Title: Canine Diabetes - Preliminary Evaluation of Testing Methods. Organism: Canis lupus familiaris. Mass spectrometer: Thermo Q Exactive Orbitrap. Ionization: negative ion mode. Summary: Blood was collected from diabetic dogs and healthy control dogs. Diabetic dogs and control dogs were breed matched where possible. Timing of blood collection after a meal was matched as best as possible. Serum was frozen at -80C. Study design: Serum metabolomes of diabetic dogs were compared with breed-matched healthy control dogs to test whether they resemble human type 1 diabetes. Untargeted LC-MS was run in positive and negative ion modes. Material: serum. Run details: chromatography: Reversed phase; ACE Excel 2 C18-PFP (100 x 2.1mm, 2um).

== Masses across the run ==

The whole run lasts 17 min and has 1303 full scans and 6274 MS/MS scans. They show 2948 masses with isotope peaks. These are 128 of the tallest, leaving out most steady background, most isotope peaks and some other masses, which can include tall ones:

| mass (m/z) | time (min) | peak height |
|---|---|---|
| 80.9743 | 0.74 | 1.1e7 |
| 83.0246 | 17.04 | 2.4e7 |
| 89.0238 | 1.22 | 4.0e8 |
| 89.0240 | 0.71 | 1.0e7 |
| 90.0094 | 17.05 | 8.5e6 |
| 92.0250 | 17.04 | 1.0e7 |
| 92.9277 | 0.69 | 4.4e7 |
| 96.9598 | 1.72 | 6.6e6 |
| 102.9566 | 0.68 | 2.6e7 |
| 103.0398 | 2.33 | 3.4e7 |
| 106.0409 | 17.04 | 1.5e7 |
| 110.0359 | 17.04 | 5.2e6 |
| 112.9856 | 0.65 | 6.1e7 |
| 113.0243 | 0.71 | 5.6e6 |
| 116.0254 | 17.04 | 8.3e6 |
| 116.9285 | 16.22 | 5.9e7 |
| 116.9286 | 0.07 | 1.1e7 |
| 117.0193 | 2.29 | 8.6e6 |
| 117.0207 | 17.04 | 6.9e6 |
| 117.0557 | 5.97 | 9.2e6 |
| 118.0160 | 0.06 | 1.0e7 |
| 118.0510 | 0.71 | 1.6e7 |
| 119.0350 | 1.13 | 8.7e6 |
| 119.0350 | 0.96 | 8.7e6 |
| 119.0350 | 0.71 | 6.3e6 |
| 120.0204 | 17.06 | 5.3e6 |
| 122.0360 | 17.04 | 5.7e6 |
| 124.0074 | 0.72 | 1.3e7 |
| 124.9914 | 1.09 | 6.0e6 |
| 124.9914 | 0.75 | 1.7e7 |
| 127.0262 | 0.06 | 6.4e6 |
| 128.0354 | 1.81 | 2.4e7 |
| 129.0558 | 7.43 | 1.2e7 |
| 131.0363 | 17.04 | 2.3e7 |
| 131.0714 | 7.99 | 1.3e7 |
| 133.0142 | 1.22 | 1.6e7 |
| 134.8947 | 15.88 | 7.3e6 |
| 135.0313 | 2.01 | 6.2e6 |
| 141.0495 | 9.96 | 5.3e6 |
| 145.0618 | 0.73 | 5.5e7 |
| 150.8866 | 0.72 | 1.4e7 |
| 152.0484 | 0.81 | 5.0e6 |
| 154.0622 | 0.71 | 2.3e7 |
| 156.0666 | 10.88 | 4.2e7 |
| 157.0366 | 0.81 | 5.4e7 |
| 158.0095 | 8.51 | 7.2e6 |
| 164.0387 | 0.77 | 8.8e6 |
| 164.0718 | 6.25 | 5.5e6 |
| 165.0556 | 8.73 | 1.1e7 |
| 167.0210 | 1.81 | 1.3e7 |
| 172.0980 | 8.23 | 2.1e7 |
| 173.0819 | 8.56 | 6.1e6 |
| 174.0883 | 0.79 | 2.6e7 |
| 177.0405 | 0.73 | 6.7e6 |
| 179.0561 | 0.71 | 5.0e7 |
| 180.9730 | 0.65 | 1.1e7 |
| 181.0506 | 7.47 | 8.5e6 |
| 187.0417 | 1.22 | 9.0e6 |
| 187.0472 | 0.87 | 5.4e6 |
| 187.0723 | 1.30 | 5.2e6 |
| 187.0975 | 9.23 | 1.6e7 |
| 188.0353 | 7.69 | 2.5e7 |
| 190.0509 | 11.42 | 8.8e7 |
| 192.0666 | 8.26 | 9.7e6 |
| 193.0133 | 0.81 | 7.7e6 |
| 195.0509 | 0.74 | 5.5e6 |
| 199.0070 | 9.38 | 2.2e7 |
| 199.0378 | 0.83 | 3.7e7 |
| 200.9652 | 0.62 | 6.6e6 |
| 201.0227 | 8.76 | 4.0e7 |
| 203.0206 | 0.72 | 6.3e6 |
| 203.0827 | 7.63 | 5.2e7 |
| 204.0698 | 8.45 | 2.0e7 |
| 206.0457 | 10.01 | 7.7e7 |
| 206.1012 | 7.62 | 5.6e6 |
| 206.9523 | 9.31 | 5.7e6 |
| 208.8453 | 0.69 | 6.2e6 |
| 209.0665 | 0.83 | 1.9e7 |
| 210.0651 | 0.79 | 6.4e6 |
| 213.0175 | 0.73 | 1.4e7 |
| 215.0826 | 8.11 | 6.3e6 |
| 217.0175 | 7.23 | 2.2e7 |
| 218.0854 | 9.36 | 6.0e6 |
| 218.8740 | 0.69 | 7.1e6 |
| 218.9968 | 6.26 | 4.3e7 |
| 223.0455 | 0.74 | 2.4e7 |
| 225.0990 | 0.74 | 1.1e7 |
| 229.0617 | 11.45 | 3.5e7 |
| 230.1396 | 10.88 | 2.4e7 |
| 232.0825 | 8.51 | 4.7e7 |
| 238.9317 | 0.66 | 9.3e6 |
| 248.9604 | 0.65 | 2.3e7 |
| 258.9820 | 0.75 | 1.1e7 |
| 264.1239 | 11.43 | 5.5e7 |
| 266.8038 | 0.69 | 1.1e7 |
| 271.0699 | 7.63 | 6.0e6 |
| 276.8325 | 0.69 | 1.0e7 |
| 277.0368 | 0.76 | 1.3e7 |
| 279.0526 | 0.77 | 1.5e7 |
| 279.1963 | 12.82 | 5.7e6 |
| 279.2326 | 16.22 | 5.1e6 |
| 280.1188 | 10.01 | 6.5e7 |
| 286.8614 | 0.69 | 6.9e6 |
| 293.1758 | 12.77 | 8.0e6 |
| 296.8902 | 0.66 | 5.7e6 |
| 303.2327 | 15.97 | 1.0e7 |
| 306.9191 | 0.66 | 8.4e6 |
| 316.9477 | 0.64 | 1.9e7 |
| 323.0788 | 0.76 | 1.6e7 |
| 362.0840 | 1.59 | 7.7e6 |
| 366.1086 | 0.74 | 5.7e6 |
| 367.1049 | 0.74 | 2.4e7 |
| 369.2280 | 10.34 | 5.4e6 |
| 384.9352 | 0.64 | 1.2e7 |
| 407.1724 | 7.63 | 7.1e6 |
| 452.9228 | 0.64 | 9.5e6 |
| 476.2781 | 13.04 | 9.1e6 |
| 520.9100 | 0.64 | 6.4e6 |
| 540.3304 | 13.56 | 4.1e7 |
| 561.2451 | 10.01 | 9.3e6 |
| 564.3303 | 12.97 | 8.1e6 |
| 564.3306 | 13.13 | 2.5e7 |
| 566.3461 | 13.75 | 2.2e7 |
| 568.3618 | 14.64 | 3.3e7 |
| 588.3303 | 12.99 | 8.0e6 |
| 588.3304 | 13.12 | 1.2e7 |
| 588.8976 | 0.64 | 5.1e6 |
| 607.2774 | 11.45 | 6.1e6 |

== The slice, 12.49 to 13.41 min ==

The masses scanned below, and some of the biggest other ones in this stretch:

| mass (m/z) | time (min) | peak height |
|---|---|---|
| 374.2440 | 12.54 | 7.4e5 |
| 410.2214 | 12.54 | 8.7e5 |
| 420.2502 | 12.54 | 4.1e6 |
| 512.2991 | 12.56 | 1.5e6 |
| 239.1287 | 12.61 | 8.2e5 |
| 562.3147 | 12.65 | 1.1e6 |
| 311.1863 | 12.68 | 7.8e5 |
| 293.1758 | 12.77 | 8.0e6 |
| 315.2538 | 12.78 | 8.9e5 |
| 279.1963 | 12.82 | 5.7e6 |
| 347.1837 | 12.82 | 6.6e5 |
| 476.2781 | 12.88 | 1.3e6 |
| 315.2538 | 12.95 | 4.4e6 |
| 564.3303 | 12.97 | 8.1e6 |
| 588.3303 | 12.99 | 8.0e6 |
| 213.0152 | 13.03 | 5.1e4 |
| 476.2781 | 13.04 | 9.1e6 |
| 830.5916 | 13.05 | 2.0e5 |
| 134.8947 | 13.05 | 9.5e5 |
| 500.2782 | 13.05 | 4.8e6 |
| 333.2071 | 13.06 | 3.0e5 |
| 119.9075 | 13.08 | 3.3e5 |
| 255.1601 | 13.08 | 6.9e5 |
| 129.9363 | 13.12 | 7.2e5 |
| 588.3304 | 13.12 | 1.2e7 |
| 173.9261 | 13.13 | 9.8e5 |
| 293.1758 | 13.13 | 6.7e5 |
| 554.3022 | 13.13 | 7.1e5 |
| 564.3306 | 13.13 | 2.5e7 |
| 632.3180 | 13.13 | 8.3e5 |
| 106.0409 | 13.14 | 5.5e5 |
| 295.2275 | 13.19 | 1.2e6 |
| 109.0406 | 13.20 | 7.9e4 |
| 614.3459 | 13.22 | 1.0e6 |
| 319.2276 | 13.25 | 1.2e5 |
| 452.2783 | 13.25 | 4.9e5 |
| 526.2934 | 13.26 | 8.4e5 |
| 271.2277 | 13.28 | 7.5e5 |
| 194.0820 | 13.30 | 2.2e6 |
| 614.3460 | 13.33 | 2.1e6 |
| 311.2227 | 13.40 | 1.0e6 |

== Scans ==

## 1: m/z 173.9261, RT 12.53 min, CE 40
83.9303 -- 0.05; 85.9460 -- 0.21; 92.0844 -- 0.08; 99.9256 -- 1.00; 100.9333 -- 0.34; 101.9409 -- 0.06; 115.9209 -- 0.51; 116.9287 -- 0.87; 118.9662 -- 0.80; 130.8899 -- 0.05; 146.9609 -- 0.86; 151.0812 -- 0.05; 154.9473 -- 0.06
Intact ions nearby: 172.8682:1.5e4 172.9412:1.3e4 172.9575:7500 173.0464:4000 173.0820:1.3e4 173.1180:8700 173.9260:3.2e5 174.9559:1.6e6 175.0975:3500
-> Reads as inorganic or metal-containing ion.

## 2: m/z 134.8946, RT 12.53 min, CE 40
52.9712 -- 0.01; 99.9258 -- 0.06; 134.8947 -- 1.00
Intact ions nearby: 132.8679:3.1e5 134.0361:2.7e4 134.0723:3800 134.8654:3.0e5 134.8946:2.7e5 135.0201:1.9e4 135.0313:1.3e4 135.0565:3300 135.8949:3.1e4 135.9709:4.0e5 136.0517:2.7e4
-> Reads as inorganic or metal-containing ion. A better scan would help confirm this. The spectrum may be mixed.

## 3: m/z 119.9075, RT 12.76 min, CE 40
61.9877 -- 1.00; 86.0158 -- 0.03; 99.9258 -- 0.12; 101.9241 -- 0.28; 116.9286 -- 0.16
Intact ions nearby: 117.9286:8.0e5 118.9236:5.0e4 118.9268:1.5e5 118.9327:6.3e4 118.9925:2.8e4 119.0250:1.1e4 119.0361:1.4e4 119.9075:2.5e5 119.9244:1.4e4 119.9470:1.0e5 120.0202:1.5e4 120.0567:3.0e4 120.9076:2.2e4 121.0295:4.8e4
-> Reads as inorganic or metal-containing ion.

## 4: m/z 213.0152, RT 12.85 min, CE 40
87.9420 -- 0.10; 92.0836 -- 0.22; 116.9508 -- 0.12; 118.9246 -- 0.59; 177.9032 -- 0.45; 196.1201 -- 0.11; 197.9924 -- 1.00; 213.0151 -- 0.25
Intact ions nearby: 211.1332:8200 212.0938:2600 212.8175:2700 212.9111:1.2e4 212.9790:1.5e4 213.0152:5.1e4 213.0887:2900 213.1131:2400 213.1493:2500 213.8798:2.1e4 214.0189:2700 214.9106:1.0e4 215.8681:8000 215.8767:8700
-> Best ion formula, uncertain: C7H5N2O6-. A better scan would help confirm this. Some main peaks are unassigned, so the spectrum may be mixed.

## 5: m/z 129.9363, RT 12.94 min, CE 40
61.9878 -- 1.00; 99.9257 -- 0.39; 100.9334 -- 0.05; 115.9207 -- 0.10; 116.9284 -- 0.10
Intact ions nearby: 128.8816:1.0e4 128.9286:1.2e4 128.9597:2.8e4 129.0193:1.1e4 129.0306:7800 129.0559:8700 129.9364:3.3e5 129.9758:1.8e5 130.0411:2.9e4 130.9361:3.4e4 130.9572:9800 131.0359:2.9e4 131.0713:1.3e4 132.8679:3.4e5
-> Reads as inorganic or metal-containing ion.

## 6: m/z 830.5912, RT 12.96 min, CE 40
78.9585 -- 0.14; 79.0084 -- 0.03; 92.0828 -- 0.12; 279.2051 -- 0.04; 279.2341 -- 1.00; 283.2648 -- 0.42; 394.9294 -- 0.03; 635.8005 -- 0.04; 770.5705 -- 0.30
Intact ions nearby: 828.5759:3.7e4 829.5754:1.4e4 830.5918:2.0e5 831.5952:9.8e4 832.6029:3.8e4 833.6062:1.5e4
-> phosphatidylcholine; PC 18:0_18:2; C44H84NO8P; [M+HCOO]-.
Assigned peaks:
78.9585 = O3P-
279.2341 = C18H31O2-
283.2648 = C18H35O2-
770.5705 = C43H81NO8P- (C2H4O2 lost)

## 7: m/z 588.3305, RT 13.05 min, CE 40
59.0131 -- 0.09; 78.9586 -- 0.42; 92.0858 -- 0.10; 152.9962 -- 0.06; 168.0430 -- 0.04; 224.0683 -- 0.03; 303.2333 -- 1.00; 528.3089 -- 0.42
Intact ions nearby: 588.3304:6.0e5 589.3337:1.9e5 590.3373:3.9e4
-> LPC 20:4, C28H50NO7P, [M+HCOO]-; lysophosphatidylcholine by its class-specific fragments. Double-bond position and branching are not determined.
Assigned peaks:
59.0131 = C2H3O2-
78.9586 = O3P-
152.9962 = C3H6O5P-
303.2333 = C20H31O2-
528.3089 = C27H47NO7P- (C2H4O2 lost)

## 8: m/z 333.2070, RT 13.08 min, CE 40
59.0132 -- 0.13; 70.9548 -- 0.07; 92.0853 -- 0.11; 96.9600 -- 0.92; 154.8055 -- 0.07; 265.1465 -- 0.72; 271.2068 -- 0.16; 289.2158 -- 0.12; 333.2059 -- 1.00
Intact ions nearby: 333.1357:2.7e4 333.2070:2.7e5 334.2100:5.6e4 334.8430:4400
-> Best ion formula, uncertain: C20H29O4-.

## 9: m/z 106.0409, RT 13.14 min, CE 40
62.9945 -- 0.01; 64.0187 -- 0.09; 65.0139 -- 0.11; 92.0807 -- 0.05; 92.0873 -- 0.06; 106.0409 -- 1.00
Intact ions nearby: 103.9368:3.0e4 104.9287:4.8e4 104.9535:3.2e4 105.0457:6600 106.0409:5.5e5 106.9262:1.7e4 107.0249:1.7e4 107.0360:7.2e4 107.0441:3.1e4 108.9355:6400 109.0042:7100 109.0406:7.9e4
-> Ion C5H4N3-, likely [M-H]- of C5H5N3; structure open.
Candidates for C5H5N3 [M-H]-, with the chance of each:
2-(1-aminoethylidene)propanedinitrile, CC(N)=C(C#N)C#N, p=0.06
CC(CC#N)=NC#N (in silico), p=0.05
something else, p=0.89
Assigned peaks:
64.0187 = C4H2N- (CH2N2 lost)
65.0139 = C3HN2- (C2H3N lost)
106.0409 = C5H4N3- (precursor)

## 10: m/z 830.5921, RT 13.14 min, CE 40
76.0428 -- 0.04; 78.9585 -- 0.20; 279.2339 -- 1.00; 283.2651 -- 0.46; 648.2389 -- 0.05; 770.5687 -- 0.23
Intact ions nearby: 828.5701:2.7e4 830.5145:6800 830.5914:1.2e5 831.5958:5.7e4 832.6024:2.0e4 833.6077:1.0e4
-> Lipid: PC 18:0_18:2 (C44H84NO8P, [M+HCOO]-). Chain lengths come from the fragments; sn-positions and double-bond positions are open.
Assigned peaks:
78.9585 = O3P-
279.2339 = C18H31O2-
283.2651 = C18H35O2-
770.5687 = C43H81NO8P- (C2H4O2 lost)

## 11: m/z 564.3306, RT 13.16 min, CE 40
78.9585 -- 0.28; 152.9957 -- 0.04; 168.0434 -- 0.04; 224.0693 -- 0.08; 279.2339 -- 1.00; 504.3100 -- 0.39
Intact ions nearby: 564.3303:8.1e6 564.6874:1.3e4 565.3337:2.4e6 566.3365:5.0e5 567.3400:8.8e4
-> Fragments are those of a lysophosphatidylcholine. Mass fits LPC 18:2, C26H50NO7P, as [M+HCOO]-. Double-bond position and branching are not determined.
Assigned peaks:
78.9585 = O3P-
152.9957 = C3H6O5P-
224.0693 = C7H15NO5P-
279.2339 = C18H31O2-
504.3100 = C25H47NO7P- (C2H4O2 lost)

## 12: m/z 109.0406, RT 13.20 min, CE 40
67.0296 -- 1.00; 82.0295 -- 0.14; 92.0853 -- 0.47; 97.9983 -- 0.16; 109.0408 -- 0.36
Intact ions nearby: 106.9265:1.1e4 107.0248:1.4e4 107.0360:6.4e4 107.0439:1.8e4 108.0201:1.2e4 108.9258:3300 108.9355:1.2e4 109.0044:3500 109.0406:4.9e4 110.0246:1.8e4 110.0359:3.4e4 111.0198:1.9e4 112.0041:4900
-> Ion C5H5N2O-, likely [M-H]- of C5H6N2O; structure open.
Candidates for C5H6N2O [M-H]-, with the chance of each:
N-[(Z)-2-cyanoethenyl]acetamide, CC(=O)NC=CC#N, p=0.43
N-(1-cyanoethenyl)acetamide, C=C(C#N)NC(C)=O, p=0.08
something else, p=0.49
Assigned peaks:
67.0296 = C3H3N2- (C2H2O lost)
82.0295 = C4H4NO- (HCN lost)
109.0408 = C5H5N2O- (precursor)

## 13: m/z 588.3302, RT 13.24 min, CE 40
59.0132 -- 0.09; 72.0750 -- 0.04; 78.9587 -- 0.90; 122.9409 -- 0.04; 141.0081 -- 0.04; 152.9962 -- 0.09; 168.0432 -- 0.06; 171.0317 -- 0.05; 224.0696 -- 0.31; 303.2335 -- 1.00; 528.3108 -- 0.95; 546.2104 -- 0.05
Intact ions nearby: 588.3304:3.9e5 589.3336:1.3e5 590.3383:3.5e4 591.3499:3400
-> [M+HCOO]- of LPC 20:4, C28H50NO7P (rule-based lipid annotation). Double-bond position and branching are not determined.
Assigned peaks:
59.0132 = C2H3O2-
78.9587 = O3P-
152.9962 = C3H6O5P-
168.0432 = C4H11NO4P-
224.0696 = C7H15NO5P-
303.2335 = C20H31O2-
528.3108 = C27H47NO7P- (C2H4O2 lost)

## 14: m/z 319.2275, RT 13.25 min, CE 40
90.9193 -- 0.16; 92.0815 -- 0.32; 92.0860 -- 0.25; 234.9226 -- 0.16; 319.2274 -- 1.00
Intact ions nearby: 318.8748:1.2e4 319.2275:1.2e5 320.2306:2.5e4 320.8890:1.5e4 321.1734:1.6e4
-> Best ion formula, uncertain: C20H31O3-.

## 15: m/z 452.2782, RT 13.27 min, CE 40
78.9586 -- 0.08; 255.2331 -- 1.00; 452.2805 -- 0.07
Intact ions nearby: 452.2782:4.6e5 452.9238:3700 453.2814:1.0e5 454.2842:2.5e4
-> Lipid: LPE 16:0 (C21H44NO7P, [M-H]-). The spectrum gives chain length, not branching or attachment site.
Assigned peaks:
78.9586 = O3P-
255.2331 = C16H31O2- (C5H12NO5P lost)
452.2805 = C21H43NO7P- (precursor)

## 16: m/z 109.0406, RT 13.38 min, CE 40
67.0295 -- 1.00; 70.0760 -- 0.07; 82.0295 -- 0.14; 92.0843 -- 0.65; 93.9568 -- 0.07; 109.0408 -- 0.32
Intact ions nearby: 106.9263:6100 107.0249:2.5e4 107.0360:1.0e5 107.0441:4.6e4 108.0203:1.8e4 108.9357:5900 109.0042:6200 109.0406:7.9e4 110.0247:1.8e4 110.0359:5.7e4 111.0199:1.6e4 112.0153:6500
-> Ion C5H5N2O-, likely [M-H]- of C5H6N2O; structure open.
Candidates for C5H6N2O [M-H]-, with the chance of each:
N-[(Z)-2-cyanoethenyl]acetamide, CC(=O)NC=CC#N, p=0.43
N-(1-cyanoethenyl)acetamide, C=C(C#N)NC(C)=O, p=0.08
something else, p=0.49
Assigned peaks:
67.0295 = C3H3N2- (C2H2O lost)
82.0295 = C4H4NO- (HCN lost)
109.0408 = C5H5N2O- (precursor)

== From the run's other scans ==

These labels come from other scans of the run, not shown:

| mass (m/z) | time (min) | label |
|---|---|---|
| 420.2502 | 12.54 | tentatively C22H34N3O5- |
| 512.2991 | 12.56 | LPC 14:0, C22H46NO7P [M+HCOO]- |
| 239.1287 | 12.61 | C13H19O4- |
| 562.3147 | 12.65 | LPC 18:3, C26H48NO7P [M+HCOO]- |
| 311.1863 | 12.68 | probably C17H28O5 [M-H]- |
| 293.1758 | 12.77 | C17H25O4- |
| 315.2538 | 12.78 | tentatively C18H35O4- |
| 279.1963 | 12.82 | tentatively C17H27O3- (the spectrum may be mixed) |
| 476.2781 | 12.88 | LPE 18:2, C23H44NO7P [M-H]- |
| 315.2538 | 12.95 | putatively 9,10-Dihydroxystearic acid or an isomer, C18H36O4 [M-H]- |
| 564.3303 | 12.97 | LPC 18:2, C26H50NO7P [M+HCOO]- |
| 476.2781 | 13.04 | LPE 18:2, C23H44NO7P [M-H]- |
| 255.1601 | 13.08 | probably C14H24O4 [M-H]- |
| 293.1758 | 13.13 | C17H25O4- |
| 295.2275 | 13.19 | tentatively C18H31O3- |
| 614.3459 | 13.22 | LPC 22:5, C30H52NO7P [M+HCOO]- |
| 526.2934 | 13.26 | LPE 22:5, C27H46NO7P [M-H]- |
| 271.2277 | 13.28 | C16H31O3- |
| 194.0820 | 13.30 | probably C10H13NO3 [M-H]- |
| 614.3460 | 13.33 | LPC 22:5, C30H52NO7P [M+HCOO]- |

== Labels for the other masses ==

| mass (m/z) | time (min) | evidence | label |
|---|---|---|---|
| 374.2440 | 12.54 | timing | probably [M-H]- of the molecule that gives 420.2502 (tentatively C21H33N3O3) |
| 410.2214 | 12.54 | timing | probably [M+Cl]- of the molecule that gives 420.2502 (tentatively C21H33N3O3) |
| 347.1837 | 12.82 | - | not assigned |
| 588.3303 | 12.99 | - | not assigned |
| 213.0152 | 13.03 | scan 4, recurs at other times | tentatively C7H5N2O6- (the spectrum may be mixed) (perhaps background, or a peak's tail) |
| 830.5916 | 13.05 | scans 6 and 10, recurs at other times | PC 18:0_18:2, C44H84NO8P [M+HCOO]- (perhaps background, or a peak's tail) |
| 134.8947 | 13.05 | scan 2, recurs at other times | probably an inorganic or metal-containing ion (perhaps background, or a peak's tail) |
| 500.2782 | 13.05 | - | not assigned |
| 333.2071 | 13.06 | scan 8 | tentatively C20H29O4- |
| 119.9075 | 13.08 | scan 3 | probably an inorganic or metal-containing ion |
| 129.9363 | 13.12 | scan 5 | probably an inorganic or metal-containing ion |
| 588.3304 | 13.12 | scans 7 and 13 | LPC 20:4, C28H50NO7P [M+HCOO]- |
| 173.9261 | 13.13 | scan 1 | probably an inorganic or metal-containing ion |
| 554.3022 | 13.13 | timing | probably [M+Cl]- of the molecule that gives 564.3306 (LPC 18:2) |
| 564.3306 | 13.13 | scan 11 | LPC 18:2, C26H50NO7P [M+HCOO]- |
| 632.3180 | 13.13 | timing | probably [M+HCOO+HCOONa]- of the molecule that gives 564.3306 (LPC 18:2) |
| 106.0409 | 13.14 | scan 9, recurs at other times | probably C5H5N3 [M-H]- (perhaps background, or a peak's tail) |
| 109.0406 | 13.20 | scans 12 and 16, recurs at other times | probably C5H6N2O [M-H]- (perhaps background, or a peak's tail) |
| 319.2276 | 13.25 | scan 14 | tentatively C20H31O3- |
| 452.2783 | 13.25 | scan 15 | LPE 16:0, C21H44NO7P [M-H]- |
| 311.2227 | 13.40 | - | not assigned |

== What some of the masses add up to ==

- At 12.54 min, 3 masses probably come from one molecule, C21H33N3O3: 420.2502 [M+HCOO]-, 374.2440 [M-H]- and 410.2214 [M+Cl]-.
- At 13.13 min, 3 masses probably come from one molecule, LPC 18:2 (C26H50NO7P): 564.3306 [M+HCOO]-, 554.3022 [M+Cl]- and 632.3180 [M+HCOO+HCOONa]-.